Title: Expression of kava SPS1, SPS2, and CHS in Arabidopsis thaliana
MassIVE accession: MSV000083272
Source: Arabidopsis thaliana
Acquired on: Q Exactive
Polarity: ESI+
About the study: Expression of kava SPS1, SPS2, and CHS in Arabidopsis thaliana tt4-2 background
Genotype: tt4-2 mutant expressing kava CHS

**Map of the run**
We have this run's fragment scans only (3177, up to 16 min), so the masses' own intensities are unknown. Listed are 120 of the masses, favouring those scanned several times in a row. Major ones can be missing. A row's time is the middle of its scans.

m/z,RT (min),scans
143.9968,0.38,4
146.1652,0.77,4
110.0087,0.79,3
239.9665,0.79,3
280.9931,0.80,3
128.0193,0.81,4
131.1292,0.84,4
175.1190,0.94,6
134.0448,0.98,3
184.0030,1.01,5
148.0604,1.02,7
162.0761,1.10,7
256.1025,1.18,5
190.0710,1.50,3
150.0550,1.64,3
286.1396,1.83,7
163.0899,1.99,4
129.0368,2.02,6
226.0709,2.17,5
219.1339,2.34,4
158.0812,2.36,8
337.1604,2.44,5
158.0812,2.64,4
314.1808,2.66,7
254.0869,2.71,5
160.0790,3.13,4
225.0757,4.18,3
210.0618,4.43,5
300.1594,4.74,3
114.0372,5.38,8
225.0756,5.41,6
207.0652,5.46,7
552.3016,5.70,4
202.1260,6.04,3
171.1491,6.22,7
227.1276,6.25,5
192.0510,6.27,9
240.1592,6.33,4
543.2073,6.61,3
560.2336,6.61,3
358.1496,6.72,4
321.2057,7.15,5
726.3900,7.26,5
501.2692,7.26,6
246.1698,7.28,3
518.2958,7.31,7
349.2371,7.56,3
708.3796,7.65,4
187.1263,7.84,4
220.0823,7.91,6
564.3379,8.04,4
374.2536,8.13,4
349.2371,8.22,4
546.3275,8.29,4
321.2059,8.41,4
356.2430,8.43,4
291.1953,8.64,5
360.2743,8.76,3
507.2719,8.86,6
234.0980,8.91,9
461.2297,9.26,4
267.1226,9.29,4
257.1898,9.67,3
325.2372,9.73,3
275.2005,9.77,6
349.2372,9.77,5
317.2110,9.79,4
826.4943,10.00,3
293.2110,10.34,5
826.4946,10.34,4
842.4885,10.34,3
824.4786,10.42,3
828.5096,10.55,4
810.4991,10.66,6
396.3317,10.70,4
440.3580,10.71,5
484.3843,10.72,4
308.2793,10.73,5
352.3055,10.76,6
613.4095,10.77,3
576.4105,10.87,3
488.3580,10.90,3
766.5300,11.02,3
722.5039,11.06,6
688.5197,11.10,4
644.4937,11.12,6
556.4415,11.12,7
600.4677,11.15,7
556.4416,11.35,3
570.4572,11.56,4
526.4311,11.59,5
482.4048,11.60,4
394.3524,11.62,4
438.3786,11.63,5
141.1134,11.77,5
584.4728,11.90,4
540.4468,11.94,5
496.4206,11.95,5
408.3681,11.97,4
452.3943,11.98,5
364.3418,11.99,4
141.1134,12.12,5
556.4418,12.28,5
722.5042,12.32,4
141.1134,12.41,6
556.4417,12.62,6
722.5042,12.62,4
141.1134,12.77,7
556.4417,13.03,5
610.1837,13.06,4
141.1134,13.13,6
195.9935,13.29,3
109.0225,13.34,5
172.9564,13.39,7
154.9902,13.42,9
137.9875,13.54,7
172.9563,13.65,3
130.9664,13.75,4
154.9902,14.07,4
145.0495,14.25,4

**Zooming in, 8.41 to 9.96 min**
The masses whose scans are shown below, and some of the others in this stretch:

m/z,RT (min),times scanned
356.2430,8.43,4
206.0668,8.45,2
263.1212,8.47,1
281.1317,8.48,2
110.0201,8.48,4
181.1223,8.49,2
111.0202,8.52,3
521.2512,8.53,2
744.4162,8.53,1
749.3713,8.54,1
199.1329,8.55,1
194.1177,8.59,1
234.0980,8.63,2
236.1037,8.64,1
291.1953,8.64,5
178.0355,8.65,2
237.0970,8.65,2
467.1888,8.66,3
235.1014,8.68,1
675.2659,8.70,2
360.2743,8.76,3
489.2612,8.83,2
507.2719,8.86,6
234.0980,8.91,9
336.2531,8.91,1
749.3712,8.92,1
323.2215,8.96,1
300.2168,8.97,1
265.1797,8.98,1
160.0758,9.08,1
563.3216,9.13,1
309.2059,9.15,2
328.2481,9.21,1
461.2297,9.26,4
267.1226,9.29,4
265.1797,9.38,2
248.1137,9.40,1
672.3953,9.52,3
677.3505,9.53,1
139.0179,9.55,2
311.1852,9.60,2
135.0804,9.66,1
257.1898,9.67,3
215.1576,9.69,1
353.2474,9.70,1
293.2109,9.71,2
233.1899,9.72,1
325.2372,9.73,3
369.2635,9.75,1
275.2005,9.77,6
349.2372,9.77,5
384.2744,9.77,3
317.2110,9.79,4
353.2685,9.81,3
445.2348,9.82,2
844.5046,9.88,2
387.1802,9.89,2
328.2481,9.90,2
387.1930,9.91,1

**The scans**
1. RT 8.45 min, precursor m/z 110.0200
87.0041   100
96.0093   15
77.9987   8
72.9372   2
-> Reads as inorganic or metal-containing ion. Estimated probability 0.92.

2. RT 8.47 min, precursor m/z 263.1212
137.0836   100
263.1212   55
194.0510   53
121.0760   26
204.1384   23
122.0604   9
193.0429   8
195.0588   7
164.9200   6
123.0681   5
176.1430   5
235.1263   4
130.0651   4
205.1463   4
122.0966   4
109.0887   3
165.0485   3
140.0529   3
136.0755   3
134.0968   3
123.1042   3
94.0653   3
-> Tentative composition C14H19N2OS+. Estimated probability 0.76.
Annotated peaks:
- 121.0760: C7H9N2+ loss of C7H10OS
- 122.0604: C7H8NO+ loss of C7H11NS
- 137.0836: C8H11NO+•
- 176.1430: C12H18N+ loss of C2HNOS
- 193.0429: C9H9N2OS+ loss of C5H10
- 194.0510: C9H10N2OS+•
- 195.0588: C9H11N2OS+ loss of C5H8
- 204.1384: C13H18NO+ loss of CHNS
- 263.1212: C14H19N2OS+ precursor

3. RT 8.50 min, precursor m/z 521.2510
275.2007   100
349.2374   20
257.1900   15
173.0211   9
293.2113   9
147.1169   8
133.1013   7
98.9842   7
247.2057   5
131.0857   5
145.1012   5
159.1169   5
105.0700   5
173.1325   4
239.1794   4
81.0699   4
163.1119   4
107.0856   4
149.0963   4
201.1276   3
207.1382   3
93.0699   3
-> Ion C24H42O10P+, likely [M+H]+ of C24H41O10P; structure open. Estimated probability 0.87.
Annotated peaks:
- 98.9842: H4O4P+
- 105.0700: C8H9+
- 131.0857: C10H11+
- 133.1013: C10H13+
- 145.1012: C11H13+
- 147.1169: C11H15+
- 159.1169: C12H15+
- 173.0211: C3H10O6P+
- 247.2057: C17H27O+
- 257.1900: C18H25O+
- 275.2007: C18H27O2+
- 293.2113: C18H29O3+
- 349.2374: C21H33O4+ loss of C3H9O6P

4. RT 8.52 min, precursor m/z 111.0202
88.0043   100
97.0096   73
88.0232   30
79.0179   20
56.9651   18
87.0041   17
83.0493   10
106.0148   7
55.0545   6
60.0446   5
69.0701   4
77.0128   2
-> Formula: undetermined. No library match.

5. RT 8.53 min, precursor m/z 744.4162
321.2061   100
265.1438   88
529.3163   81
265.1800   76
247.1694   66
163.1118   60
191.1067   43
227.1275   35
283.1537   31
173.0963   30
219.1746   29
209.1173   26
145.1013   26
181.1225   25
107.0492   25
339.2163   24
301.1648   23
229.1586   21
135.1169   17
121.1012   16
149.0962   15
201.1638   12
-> Ion C37H62NO14+, likely [M+NH4]+ of C37H58O14; structure open. Estimated probability 0.82.
Annotated peaks:
- 107.0492: C7H7O+
- 121.1012: C9H13+
- 135.1169: C10H15+
- 145.1013: C11H13+
- 149.0962: C10H13O+
- 163.1118: C11H15O+
- 173.0963: C12H13O+
- 181.1225: C11H17O2+
- 191.1067: C12H15O2+
- 201.1638: C15H21+
- 209.1173: C12H17O3+
- 219.1746: C15H23O+
- 227.1275: C12H19O4+
- 229.1586: C16H21O+
- 247.1694: C16H23O2+
- 265.1438: C15H21O4+
- 265.1800: C16H25O3+
- 283.1537: C15H23O5+
- 301.1648: C15H25O6+
- 321.2061: C19H29O4+
- 339.2163: C19H31O5+

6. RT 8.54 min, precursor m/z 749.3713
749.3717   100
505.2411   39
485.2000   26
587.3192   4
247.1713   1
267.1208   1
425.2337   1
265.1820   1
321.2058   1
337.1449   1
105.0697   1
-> Elutes with scan 5, and the two masses fit one molecule, C37H58O14, as [M+NH4]+ there and [M+Na]+ here. So this ion is probably C37H58NaO14+.
Annotated peaks:
- 485.2000: C21H34NaO11+
- 505.2411: C25H38NaO9+
- 587.3192: C31H48NaO9+ loss of C6H10O5
- 749.3717: C37H58NaO14+ precursor

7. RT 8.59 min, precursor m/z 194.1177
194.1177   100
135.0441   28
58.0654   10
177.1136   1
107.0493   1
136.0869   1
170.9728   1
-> [M]+ of C11H16NO2; a weak lead is (4-carboxyphenyl)methyl-trimethylazanium, C[N+](C)(C)Cc1ccc(C(=O)O)cc1 or something close to it. Estimated probability 0.52.
Chance of each structure for C11H16NO2 [M]+:
- (4-carboxyphenyl)methyl-trimethylazanium, C[N+](C)(C)Cc1ccc(C(=O)O)cc1 0.35
- (3-carboxyphenyl)methyl-trimethylazanium, C[N+](C)(C)Cc1cccc(C(=O)O)c1 0.06
- not listed 0.59
Annotated peaks:
- 58.0654: C3H8N+ loss of C8H8O2
- 135.0441: C8H7O2+ loss of C3H9N
- 194.1177: C11H16NO2+ precursor

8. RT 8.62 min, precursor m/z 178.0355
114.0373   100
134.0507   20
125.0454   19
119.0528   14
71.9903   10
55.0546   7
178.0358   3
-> Likely sulforaphane, C[S+]([O-])CCCCN=C=S (C6H11NOS2, [M+H]+). Estimated probability 0.77. Likely class: Sulfoxides.
Chance of each structure for C6H11NOS2 [M+H]+:
- sulforaphane, C[S+]([O-])CCCCN=C=S 0.77
- not listed 0.23
Annotated peaks:
- 55.0546: C4H7+ loss of C2H5NOS2
- 71.9903: C2H2NS+ loss of C4H10OS
- 114.0373: C5H8NS+ (piece *CCCCN=C=S)
- 119.0528: C5H11OS+ (piece *CCCC[S+](C)[O-])
- 178.0358: C6H12NOS2+ precursor

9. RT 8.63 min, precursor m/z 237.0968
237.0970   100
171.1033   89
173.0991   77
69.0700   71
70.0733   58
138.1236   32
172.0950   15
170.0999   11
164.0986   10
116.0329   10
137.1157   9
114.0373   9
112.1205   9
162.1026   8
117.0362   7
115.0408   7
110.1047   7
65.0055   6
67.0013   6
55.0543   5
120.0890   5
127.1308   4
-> By mass alone: 162.1026 C9H12N3+, 69.0700 C5H9+, 55.0543 C4H7+. Formula: undetermined. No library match.

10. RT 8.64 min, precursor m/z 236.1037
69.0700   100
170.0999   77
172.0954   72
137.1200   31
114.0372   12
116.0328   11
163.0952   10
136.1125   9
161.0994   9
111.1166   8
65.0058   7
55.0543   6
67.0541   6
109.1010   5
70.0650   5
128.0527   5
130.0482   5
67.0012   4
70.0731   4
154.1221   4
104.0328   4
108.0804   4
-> By mass alone: 136.1125 C9H14N+, 111.1166 C8H15+, 109.1010 C8H13+, 70.0650 C4H8N+, 69.0700 C5H9+, 67.0541 C5H7+, 55.0543 C4H7+. Formula: undetermined. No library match.

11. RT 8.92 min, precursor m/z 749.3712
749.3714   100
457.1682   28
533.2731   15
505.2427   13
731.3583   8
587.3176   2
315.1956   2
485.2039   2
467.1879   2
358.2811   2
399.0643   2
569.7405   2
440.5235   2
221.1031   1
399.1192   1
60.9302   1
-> C42H52F3N4O3S+ fits the precursor's mass; [M+H]+ of C42H51F3N4O3S. Structure not assigned.
Annotated peaks:
- 221.1031: C10H13N4O2+
- 587.3176: C35H46F3O2S+ loss of C7H6N4O
- 731.3583: C42H50F3N4O2S+ loss of H2O
- 749.3714: C42H52F3N4O3S+ precursor

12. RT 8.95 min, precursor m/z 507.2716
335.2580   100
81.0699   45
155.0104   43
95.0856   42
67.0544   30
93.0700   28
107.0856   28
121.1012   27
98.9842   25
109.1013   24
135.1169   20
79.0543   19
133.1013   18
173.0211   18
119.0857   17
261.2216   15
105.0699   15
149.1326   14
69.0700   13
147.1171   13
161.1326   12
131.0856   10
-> Lipid LPG 18:3 (C24H43O9P, [M+H]+); chains and positions are not fixed. Estimated probability 0.90.
Annotated peaks:
- 67.0544: C5H7+
- 69.0700: C5H9+
- 79.0543: C6H7+
- 81.0699: C6H9+
- 93.0700: C7H9+
- 95.0856: C7H11+
- 98.9842: H4O4P+
- 105.0699: C8H9+
- 107.0856: C8H11+
- 109.1013: C8H13+
- 119.0857: C9H11+
- 121.1012: C9H13+
- 131.0856: C10H11+
- 133.1013: C10H13+
- 135.1169: C10H15+
- 147.1171: C11H15+
- 149.1326: C11H17+
- 155.0104: C3H8O5P+
- 161.1326: C12H17+
- 173.0211: C3H10O6P+
- 261.2216: C18H29O+
- 335.2580: C21H35O3+ loss of C3H9O6P

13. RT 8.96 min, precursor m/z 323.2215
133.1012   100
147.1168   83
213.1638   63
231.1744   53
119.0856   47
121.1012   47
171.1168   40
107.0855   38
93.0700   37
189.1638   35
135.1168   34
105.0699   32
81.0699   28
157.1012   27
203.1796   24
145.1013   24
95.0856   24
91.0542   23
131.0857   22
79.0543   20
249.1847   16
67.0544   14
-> The ion is C19H31O4+. Estimated probability 1.00.
Annotated peaks:
- 67.0544: C5H7+
- 79.0543: C6H7+
- 81.0699: C6H9+
- 91.0542: C7H7+
- 93.0700: C7H9+
- 95.0856: C7H11+
- 105.0699: C8H9+
- 107.0855: C8H11+
- 119.0856: C9H11+
- 121.1012: C9H13+
- 131.0857: C10H11+ loss of C9H20O4
- 133.1012: C10H13+ loss of C9H18O4
- 135.1168: C10H15+ loss of C9H16O4
- 145.1013: C11H13+ loss of C8H18O4
- 147.1168: C11H15+ loss of C8H16O4
- 157.1012: C12H13+
- 171.1168: C13H15+
- 189.1638: C14H21+ loss of C5H10O4
- 203.1796: C15H23+ loss of C4H8O4
- 213.1638: C16H21+
- 231.1744: C16H23O+ loss of C3H8O3
- 249.1847: C16H25O2+ loss of C3H6O2

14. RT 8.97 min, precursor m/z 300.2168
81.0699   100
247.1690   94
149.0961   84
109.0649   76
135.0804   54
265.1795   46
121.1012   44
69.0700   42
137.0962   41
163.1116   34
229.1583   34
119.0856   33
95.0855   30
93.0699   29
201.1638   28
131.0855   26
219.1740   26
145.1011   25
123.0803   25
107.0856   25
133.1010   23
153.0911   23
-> Ion C16H30NO4+, likely [M+NH4]+ of C16H26O4; structure open. Estimated probability 1.00.
Annotated peaks:
- 69.0700: C5H9+
- 81.0699: C6H9+
- 93.0699: C7H9+
- 95.0855: C7H11+
- 107.0856: C8H11+ loss of C8H19NO4
- 109.0649: C7H9O+ loss of C9H21NO3
- 119.0856: C9H11+
- 121.1012: C9H13+ loss of C7H17NO4
- 123.0803: C8H11O+ loss of C8H19NO3
- 131.0855: C10H11+
- 133.1010: C10H13+
- 135.0804: C9H11O+
- 137.0962: C9H13O+ loss of C7H17NO3
- 145.1011: C11H13+
- 149.0961: C10H13O+
- 153.0911: C9H13O2+ loss of C7H17NO2
- 163.1116: C11H15O+
- 201.1638: C15H21+
- 219.1740: C15H23O+
- 229.1583: C16H21O+
- 247.1690: C16H23O2+ loss of 2 H2O + NH3
- 265.1795: C16H25O3+ loss of H2O + NH3

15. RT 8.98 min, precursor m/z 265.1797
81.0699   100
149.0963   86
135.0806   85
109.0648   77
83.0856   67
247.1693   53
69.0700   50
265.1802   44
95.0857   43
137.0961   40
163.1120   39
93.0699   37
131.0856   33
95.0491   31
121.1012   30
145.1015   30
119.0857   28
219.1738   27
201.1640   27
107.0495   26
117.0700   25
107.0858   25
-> Appears at about the same time as scan 14, and the two masses fit one molecule, C16H26O4, as [M+NH4]+ there and [M+H-H2O]+ here. So this ion is probably C16H25O3+.
Annotated peaks:
- 69.0700: C5H9+ loss of C11H16O3
- 81.0699: C6H9+ loss of C10H16O3
- 83.0856: C6H11+ loss of C10H14O3
- 93.0699: C7H9+ loss of C9H16O3
- 95.0491: C6H7O+ loss of C10H18O2
- 95.0857: C7H11+ loss of C9H14O3
- 107.0495: C7H7O+ loss of C9H18O2
- 107.0858: C8H11+ loss of C8H14O3
- 109.0648: C7H9O+ loss of C9H16O2
- 117.0700: C9H9+ loss of C7H16O3
- 119.0857: C9H11+ loss of C7H14O3
- 121.1012: C9H13+ loss of C7H12O3
- 131.0856: C10H11+ loss of C6H14O3
- 135.0806: C9H11O+ loss of C7H14O2
- 137.0961: C9H13O+ loss of C7H12O2
- 145.1015: C11H13+ loss of C5H12O3
- 149.0963: C10H13O+ loss of C6H12O2
- 163.1120: C11H15O+ loss of C5H10O2
- 247.1693: C16H23O2+ loss of H2O
- 265.1802: C16H25O3+ precursor

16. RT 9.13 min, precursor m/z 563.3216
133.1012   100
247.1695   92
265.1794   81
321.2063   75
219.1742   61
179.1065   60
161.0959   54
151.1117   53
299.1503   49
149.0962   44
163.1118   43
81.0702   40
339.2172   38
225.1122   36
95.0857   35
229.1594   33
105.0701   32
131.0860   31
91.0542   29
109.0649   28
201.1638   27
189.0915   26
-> Tentative composition C31H47O9+. Estimated probability 0.69.
Annotated peaks:
- 81.0702: C6H9+
- 91.0542: C7H7+
- 95.0857: C7H11+
- 105.0701: C8H9+
- 109.0649: C7H9O+
- 131.0860: C10H11+
- 133.1012: C10H13+
- 149.0962: C10H13O+
- 151.1117: C10H15O+
- 161.0959: C11H13O+
- 163.1118: C11H15O+
- 179.1065: C11H15O2+
- 189.0915: C12H13O2+
- 201.1638: C15H21+
- 219.1742: C15H23O+
- 225.1122: C12H17O4+
- 229.1594: C16H21O+
- 247.1695: C16H23O2+
- 265.1794: C16H25O3+
- 321.2063: C19H29O4+
- 339.2172: C19H31O5+

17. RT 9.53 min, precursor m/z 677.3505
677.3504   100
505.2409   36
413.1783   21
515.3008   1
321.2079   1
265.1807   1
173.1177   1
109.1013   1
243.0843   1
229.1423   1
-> Formula: undetermined. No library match.

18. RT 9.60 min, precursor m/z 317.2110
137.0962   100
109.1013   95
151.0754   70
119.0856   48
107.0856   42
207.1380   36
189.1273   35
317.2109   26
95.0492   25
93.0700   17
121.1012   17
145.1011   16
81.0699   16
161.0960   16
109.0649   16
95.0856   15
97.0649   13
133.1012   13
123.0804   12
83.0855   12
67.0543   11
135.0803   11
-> Ion C20H29O3+, likely [M+H]+ of C20H28O3; structure open. Estimated probability 0.80.
Chance of each structure for C20H28O3 [M+H]+:
- hydroxyretinoate, CC(C=CC1=C(C)C(O)CCC1(C)C)=CC=CC(C)=CC(=O)O 0.18
- CC(C=CC1=C(C)C(=O)C(O)CC1(C)C)=CC=CC(C)=CCO 0.07
- CC(C=CC=C(C)C=CC(=O)C1(C)CC(O)CC1(C)C)=CC=O 0.05
- CC(C=CC=C(C)C=CC12OC1(C)CC(O)CC2(C)C)=CC=O (in silico) 0.03
- not listed 0.67
Annotated peaks:
- 67.0543: C5H7+
- 81.0699: C6H9+
- 83.0855: C6H11+
- 93.0700: C7H9+
- 95.0492: C6H7O+
- 95.0856: C7H11+
- 97.0649: C6H9O+
- 107.0856: C8H11+
- 109.0649: C7H9O+
- 109.1013: C8H13+
- 119.0856: C9H11+ loss of C11H18O3
- 121.1012: C9H13+ loss of C11H16O3
- 123.0804: C8H11O+ loss of C12H18O2
- 133.1012: C10H13+ loss of C10H16O3
- 135.0803: C9H11O+ loss of C11H18O2
- 137.0962: C9H13O+ loss of C11H16O2
- 145.1011: C11H13+ loss of C9H16O3
- 151.0754: C9H11O2+ loss of C11H18O
- 161.0960: C11H13O+ loss of C9H16O2
- 189.1273: C13H17O+ loss of C7H12O2
- 207.1380: C13H19O2+ loss of C7H10O
- 317.2109: C20H29O3+ precursor

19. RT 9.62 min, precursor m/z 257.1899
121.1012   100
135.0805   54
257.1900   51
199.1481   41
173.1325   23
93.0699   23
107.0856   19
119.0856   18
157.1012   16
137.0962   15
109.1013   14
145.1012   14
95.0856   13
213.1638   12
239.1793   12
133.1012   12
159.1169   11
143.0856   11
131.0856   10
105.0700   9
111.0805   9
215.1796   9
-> The ion is C18H25O+. Estimated probability 1.00. Likely class: Prenol lipids.
Annotated peaks:
- 93.0699: C7H9+ loss of C11H16O
- 95.0856: C7H11+ loss of C11H14O
- 105.0700: C8H9+ loss of C10H16O
- 107.0856: C8H11+ loss of C10H14O
- 109.1013: C8H13+ loss of C10H12O
- 111.0805: C7H11O+ loss of C11H14
- 119.0856: C9H11+ loss of C9H14O
- 121.1012: C9H13+ loss of C9H12O
- 131.0856: C10H11+ loss of C8H14O
- 133.1012: C10H13+ loss of C8H12O
- 135.0805: C9H11O+ loss of C9H14
- 137.0962: C9H13O+ loss of C9H12
- 143.0856: C11H11+ loss of C7H14O
- 145.1012: C11H13+ loss of C7H12O
- 157.1012: C12H13+ loss of C6H12O
- 159.1169: C12H15+ loss of C6H10O
- 173.1325: C13H17+ loss of C5H8O
- 199.1481: C15H19+ loss of C3H6O
- 213.1638: C16H21+ loss of C2H4O
- 215.1796: C16H23+ loss of C2H2O
- 239.1793: C18H23+ loss of H2O
- 257.1900: C18H25O+ precursor

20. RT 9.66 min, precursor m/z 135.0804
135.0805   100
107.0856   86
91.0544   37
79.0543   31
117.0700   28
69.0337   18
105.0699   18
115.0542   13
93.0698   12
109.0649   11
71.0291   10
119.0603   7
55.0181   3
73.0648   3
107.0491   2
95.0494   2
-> The ion is C9H11O+. Estimated probability 1.00.
Annotated peaks:
- 55.0181: C3H3O+ loss of C6H8
- 69.0337: C4H5O+ loss of C5H6
- 79.0543: C6H7+ loss of C3H4O
- 91.0544: C7H7+ loss of C2H4O
- 93.0698: C7H9+ loss of C2H2O
- 105.0699: C8H9+ loss of CH2O
- 107.0856: C8H11+ loss of CO
- 109.0649: C7H9O+ loss of C2H2
- 117.0700: C9H9+ loss of H2O
- 135.0805: C9H11O+ precursor

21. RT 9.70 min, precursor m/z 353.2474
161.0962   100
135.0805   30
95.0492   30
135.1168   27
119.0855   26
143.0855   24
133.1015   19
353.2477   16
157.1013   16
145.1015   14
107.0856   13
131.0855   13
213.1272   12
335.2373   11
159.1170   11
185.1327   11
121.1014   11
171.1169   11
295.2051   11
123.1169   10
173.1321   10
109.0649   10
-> The ion is C24H33O2+. Estimated probability 1.00.
Annotated peaks:
- 95.0492: C6H7O+
- 107.0856: C8H11+
- 109.0649: C7H9O+
- 119.0855: C9H11+
- 121.1014: C9H13+
- 123.1169: C9H15+
- 131.0855: C10H11+
- 133.1015: C10H13+
- 135.0805: C9H11O+
- 135.1168: C10H15+
- 143.0855: C11H11+
- 145.1015: C11H13+
- 157.1013: C12H13+ loss of C12H20O2
- 159.1170: C12H15+ loss of C12H18O2
- 161.0962: C11H13O+ loss of C13H20O
- 171.1169: C13H15+ loss of C11H18O2
- 173.1321: C13H17+ loss of C11H16O2
- 185.1327: C14H17+ loss of C10H16O2
- 213.1272: C15H17O+ loss of C9H16O
- 295.2051: C21H27O+ loss of C3H6O
- 335.2373: C24H31O+ loss of H2O
- 353.2477: C24H33O2+ precursor

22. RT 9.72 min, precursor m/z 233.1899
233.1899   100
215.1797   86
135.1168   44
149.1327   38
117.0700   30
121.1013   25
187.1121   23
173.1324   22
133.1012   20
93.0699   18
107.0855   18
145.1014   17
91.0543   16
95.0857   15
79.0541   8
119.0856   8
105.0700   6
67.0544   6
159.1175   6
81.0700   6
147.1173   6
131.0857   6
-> The ion is C16H25O+. Estimated probability 1.00.
Annotated peaks:
- 67.0544: C5H7+ loss of C11H18O
- 79.0541: C6H7+ loss of C10H18O
- 81.0700: C6H9+ loss of C10H16O
- 91.0543: C7H7+ loss of C9H18O
- 93.0699: C7H9+ loss of C9H16O
- 95.0857: C7H11+ loss of C9H14O
- 105.0700: C8H9+ loss of C8H16O
- 107.0855: C8H11+ loss of C8H14O
- 117.0700: C9H9+ loss of C7H16O
- 119.0856: C9H11+ loss of C7H14O
- 121.1013: C9H13+ loss of C7H12O
- 131.0857: C10H11+ loss of C6H14O
- 133.1012: C10H13+ loss of C6H12O
- 135.1168: C10H15+ loss of C6H10O
- 145.1014: C11H13+ loss of C5H12O
- 147.1173: C11H15+ loss of C5H10O
- 149.1327: C11H17+ loss of C5H8O
- 159.1175: C12H15+ loss of C4H10O
- 173.1324: C13H17+ loss of C3H8O
- 215.1797: C16H23+ loss of H2O
- 233.1899: C16H25O+ precursor

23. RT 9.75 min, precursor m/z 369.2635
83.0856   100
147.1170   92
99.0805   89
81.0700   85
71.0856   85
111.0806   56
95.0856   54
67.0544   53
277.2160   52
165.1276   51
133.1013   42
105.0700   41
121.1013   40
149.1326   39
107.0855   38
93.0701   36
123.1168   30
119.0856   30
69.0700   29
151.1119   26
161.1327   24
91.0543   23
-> Tentative composition C21H37O5+. Estimated probability 0.80.
Annotated peaks:
- 67.0544: C5H7+
- 69.0700: C5H9+
- 71.0856: C5H11+
- 81.0700: C6H9+
- 83.0856: C6H11+
- 91.0543: C7H7+
- 93.0701: C7H9+
- 95.0856: C7H11+
- 99.0805: C6H11O+
- 105.0700: C8H9+
- 107.0855: C8H11+
- 111.0806: C7H11O+
- 119.0856: C9H11+
- 121.1013: C9H13+
- 123.1168: C9H15+
- 133.1013: C10H13+
- 147.1170: C11H15+
- 149.1326: C11H17+
- 151.1119: C10H15O+
- 161.1327: C12H17+
- 165.1276: C11H17O+
- 277.2160: C18H29O2+ loss of C3H8O3

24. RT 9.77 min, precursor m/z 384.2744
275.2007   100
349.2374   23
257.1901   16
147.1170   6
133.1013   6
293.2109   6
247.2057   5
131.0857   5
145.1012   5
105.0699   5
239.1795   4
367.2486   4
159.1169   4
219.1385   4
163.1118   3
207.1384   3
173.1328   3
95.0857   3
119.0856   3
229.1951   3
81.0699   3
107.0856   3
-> The ion is C21H38NO5+. Estimated probability 1.00. Likely class: Fatty Acyls.
Annotated peaks:
- 105.0699: C8H9+
- 131.0857: C10H11+
- 133.1013: C10H13+
- 145.1012: C11H13+
- 147.1170: C11H15+
- 239.1795: C18H23+
- 247.2057: C17H27O+ loss of C4H11NO4
- 257.1901: C18H25O+
- 275.2007: C18H27O2+
- 293.2109: C18H29O3+ loss of C3H9NO2
- 349.2374: C21H33O4+ loss of H2O + NH3

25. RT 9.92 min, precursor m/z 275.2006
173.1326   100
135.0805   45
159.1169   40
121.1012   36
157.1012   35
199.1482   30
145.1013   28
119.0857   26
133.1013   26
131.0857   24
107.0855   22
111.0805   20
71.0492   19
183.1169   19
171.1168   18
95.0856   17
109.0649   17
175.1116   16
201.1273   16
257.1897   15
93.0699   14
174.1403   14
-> The ion is C18H27O2+. Estimated probability 1.00. Likely class: Prenol lipids. May be an in-source fragment.
Annotated peaks:
- 71.0492: C4H7O+
- 93.0699: C7H9+ loss of C11H18O2
- 95.0856: C7H11+ loss of C11H16O2
- 107.0855: C8H11+ loss of C10H16O2
- 109.0649: C7H9O+ loss of C11H18O
- 111.0805: C7H11O+ loss of C11H16O
- 119.0857: C9H11+ loss of C9H16O2
- 121.1012: C9H13+ loss of C9H14O2
- 131.0857: C10H11+ loss of C8H16O2
- 133.1013: C10H13+ loss of C8H14O2
- 135.0805: C9H11O+ loss of C9H16O
- 145.1013: C11H13+ loss of C7H14O2
- 157.1012: C12H13+ loss of C6H14O2
- 159.1169: C12H15+ loss of C6H12O2
- 171.1168: C13H15+ loss of C5H12O2
- 173.1326: C13H17+ loss of C5H10O2
- 174.1403: C13H18+•
- 175.1116: C12H15O+ loss of C6H12O
- 199.1482: C15H19+ loss of C3H8O2
- 201.1273: C14H17O+ loss of C4H10O
- 257.1897: C18H25O+ loss of H2O

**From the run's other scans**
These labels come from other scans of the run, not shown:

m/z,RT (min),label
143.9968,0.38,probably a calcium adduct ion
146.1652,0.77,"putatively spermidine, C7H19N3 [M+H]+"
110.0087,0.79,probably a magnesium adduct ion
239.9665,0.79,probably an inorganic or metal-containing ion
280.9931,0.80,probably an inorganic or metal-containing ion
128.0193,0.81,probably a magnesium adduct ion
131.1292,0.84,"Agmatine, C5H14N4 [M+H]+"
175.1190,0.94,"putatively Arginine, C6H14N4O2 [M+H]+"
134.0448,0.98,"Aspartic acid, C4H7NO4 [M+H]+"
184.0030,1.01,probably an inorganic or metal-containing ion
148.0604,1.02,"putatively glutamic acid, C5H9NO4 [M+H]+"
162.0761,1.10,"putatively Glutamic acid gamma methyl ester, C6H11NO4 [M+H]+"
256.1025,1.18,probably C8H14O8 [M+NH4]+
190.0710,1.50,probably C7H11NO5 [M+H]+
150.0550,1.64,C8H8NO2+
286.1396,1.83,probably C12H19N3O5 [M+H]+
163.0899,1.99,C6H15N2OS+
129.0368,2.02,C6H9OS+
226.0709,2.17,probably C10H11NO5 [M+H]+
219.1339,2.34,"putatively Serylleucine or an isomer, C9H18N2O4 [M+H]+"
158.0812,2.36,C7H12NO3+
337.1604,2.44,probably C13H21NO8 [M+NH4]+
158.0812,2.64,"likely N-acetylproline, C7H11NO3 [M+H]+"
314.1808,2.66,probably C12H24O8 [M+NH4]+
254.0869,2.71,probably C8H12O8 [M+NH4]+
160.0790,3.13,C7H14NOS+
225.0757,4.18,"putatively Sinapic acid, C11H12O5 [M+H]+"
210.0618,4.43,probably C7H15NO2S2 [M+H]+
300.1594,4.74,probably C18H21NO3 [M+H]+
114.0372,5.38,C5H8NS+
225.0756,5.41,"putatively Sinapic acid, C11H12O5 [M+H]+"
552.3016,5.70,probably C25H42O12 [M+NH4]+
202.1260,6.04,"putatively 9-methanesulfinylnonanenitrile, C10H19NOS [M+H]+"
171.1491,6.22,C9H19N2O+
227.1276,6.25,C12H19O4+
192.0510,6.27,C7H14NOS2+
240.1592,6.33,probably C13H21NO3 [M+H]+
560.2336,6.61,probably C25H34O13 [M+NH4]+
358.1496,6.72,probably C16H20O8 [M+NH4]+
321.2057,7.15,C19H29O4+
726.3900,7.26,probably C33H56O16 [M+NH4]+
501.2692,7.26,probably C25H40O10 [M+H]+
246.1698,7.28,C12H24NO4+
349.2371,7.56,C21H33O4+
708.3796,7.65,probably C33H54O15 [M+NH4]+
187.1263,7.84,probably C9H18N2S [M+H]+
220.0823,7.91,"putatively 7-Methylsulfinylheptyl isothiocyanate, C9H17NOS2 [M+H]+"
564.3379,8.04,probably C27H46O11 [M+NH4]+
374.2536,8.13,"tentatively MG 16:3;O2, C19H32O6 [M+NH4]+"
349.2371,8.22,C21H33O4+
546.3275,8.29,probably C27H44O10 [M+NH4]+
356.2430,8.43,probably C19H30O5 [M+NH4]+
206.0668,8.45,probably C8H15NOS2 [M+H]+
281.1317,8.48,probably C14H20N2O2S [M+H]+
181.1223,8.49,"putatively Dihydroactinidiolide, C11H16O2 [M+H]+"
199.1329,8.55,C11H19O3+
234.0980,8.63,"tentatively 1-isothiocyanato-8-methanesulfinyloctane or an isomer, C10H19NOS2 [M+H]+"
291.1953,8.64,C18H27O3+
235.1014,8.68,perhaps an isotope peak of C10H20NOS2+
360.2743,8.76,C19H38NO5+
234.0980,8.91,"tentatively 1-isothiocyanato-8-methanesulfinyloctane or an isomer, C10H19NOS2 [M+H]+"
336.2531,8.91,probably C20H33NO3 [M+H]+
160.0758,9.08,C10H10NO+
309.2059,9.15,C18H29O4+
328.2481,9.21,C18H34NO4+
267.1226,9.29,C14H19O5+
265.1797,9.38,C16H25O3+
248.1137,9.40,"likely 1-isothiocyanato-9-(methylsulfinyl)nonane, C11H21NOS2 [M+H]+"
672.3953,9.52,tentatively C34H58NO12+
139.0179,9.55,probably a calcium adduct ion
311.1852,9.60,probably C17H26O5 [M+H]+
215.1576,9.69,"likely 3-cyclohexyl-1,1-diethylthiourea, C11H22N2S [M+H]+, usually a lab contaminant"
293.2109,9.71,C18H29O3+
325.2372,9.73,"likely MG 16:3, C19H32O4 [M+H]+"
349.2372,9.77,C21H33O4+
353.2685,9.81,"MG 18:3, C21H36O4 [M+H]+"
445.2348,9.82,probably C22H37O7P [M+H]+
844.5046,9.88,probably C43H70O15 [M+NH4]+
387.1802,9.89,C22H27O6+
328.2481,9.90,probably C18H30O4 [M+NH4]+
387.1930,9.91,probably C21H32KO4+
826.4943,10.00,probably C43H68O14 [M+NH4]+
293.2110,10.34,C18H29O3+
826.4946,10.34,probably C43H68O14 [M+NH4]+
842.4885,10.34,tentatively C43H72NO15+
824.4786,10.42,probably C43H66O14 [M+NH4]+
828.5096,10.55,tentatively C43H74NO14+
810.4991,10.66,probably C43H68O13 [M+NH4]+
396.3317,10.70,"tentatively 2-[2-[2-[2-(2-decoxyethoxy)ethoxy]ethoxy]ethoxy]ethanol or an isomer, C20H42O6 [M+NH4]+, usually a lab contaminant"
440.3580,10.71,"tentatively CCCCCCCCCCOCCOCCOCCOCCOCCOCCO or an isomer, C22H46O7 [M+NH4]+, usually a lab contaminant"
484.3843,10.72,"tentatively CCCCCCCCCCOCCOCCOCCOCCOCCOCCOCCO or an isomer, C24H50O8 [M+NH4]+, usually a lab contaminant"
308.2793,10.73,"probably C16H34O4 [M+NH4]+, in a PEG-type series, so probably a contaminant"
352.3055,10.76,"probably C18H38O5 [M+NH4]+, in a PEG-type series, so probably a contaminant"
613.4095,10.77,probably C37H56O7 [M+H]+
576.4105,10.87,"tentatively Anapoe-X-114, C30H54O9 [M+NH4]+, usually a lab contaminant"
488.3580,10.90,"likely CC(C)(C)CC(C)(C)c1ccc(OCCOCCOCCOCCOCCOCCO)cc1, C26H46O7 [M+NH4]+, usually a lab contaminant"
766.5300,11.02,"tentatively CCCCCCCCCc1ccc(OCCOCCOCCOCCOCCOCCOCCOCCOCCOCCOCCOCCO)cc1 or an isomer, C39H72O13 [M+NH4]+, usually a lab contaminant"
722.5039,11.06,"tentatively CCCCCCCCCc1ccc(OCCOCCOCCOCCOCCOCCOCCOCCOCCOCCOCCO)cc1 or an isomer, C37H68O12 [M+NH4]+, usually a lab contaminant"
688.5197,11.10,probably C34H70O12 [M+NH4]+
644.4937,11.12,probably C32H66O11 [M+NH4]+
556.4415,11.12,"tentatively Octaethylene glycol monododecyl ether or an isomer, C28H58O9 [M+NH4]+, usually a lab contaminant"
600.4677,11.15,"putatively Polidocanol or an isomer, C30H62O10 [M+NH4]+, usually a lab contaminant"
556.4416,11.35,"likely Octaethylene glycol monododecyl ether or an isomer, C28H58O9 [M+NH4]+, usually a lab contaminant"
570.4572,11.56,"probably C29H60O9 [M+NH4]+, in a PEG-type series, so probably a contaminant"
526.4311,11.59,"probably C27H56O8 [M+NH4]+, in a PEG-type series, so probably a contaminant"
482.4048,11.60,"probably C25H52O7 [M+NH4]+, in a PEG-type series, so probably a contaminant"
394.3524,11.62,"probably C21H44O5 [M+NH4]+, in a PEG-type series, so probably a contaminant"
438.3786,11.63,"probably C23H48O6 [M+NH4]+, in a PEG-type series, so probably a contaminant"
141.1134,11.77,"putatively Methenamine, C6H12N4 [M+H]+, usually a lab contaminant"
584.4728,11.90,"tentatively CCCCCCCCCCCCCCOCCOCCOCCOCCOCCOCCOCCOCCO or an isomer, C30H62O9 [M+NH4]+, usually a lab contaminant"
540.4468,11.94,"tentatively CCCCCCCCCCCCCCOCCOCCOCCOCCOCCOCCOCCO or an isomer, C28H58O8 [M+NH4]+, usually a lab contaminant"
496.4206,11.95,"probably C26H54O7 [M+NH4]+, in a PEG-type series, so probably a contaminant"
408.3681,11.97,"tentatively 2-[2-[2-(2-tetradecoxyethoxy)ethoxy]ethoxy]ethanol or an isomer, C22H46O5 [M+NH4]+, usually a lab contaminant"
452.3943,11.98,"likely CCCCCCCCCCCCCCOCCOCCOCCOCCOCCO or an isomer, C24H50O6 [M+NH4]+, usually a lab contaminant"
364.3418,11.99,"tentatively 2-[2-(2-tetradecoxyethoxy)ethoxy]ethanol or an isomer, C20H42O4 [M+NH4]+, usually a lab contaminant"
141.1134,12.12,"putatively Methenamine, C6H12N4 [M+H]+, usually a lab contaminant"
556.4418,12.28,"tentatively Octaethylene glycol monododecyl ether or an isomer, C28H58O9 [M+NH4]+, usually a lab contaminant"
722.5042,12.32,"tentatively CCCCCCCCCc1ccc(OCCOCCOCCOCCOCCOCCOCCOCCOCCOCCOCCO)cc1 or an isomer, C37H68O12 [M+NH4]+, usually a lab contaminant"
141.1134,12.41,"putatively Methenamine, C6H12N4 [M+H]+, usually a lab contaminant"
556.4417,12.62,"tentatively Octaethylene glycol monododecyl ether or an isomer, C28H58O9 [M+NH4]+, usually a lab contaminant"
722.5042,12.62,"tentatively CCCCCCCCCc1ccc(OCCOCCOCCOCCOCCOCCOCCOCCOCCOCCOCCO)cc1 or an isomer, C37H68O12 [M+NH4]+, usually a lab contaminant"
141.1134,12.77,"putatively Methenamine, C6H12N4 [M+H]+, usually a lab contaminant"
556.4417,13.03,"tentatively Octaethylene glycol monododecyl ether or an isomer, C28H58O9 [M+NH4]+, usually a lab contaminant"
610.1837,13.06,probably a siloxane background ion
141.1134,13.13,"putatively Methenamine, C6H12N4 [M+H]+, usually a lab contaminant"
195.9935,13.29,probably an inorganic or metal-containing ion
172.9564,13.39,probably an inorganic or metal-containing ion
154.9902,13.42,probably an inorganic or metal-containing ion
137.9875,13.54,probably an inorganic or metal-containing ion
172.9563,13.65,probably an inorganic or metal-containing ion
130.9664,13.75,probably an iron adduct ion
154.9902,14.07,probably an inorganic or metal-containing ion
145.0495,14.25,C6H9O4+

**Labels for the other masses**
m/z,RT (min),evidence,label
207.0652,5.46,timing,probably [M+H-H2O]+ of the molecule that gives 225.0756 (putatively Sinapic acid)
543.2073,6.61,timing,probably [M+H]+ of the molecule that gives 560.2336 (C25H34O13)
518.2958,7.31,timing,probably [M+NH4]+ of the molecule that gives 501.2692 (C25H40O10)
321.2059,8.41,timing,probably [M+H-H2O]+ of the molecule that gives 356.2430 (C19H30O5)
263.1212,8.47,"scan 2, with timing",probably [M+H-H2O]+ of the molecule that gives 281.1317 (C14H20N2O2S)
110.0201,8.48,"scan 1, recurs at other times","probably an inorganic or metal-containing ion (perhaps background, or a peak's tail)"
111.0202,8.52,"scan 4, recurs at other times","unknown (perhaps background, or a peak's tail)"
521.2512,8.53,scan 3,probably C24H41O10P [M+H]+
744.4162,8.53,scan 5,probably C37H58O14 [M+NH4]+
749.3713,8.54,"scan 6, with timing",probably [M+Na]+ of the molecule that gives 744.4162 (C37H58O14)
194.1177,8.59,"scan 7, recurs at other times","tentatively (4-carboxyphenyl)methyl-trimethylazanium or an isomer, C11H16NO2 [M]+, usually a lab contaminant (perhaps background, or a peak's tail)"
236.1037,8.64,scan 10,unknown
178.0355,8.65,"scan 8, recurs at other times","likely sulforaphane, C6H11NOS2 [M+H]+ (perhaps background, or a peak's tail)"
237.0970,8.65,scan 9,unknown
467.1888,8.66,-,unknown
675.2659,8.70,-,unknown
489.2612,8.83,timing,probably [M+H-H2O]+ of the molecule that gives 507.2719 (LPG 18:3)
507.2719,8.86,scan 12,"LPG 18:3, C24H43O9P [M+H]+"
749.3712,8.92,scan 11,probably C42H51F3N4O3S [M+H]+
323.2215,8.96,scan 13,C19H31O4+
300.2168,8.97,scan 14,probably C16H26O4 [M+NH4]+
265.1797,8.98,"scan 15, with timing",probably [M+H-H2O]+ of the molecule that gives 300.2168 (C16H26O4)
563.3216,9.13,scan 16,tentatively C31H47O9+
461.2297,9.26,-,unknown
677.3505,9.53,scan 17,unknown
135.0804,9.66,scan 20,C9H11O+
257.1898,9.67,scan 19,C18H25O+
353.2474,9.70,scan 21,C24H33O2+
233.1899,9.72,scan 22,C16H25O+
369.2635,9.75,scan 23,tentatively C21H37O5+
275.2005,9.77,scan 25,C18H27O2+
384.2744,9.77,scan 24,C21H38NO5+
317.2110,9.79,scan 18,probably C20H28O3 [M+H]+
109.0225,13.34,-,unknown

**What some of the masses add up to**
- At 5.41 min, 2 masses probably come from one molecule, putatively Sinapic acid (C11H12O5): 225.0756 [M+H]+ and 207.0652 [M+H-H2O]+.
- At 6.61 min, 2 masses probably come from one molecule, C25H34O13: 560.2336 [M+NH4]+ and 543.2073 [M+H]+.
- At 7.26 min, 2 masses probably come from one molecule, C25H40O10: 501.2692 [M+H]+ and 518.2958 [M+NH4]+.
- At 8.43 min, 2 masses probably come from one molecule, C19H30O5: 356.2430 [M+NH4]+ and 321.2059 [M+H-H2O]+.
- At 8.48 min, 2 masses probably come from one molecule, C14H20N2O2S: 281.1317 [M+H]+ and 263.1212 [M+H-H2O]+.
- At 8.53 min, 2 masses probably come from one molecule, C37H58O14: 744.4162 [M+NH4]+ and 749.3713 [M+Na]+.
- At 8.86 min, 2 masses probably come from one molecule, LPG 18:3 (C24H43O9P): 507.2719 [M+H]+ and 489.2612 [M+H-H2O]+.
- At 8.97 min, 2 masses probably come from one molecule, C16H26O4: 300.2168 [M+NH4]+ and 265.1797 [M+H-H2O]+.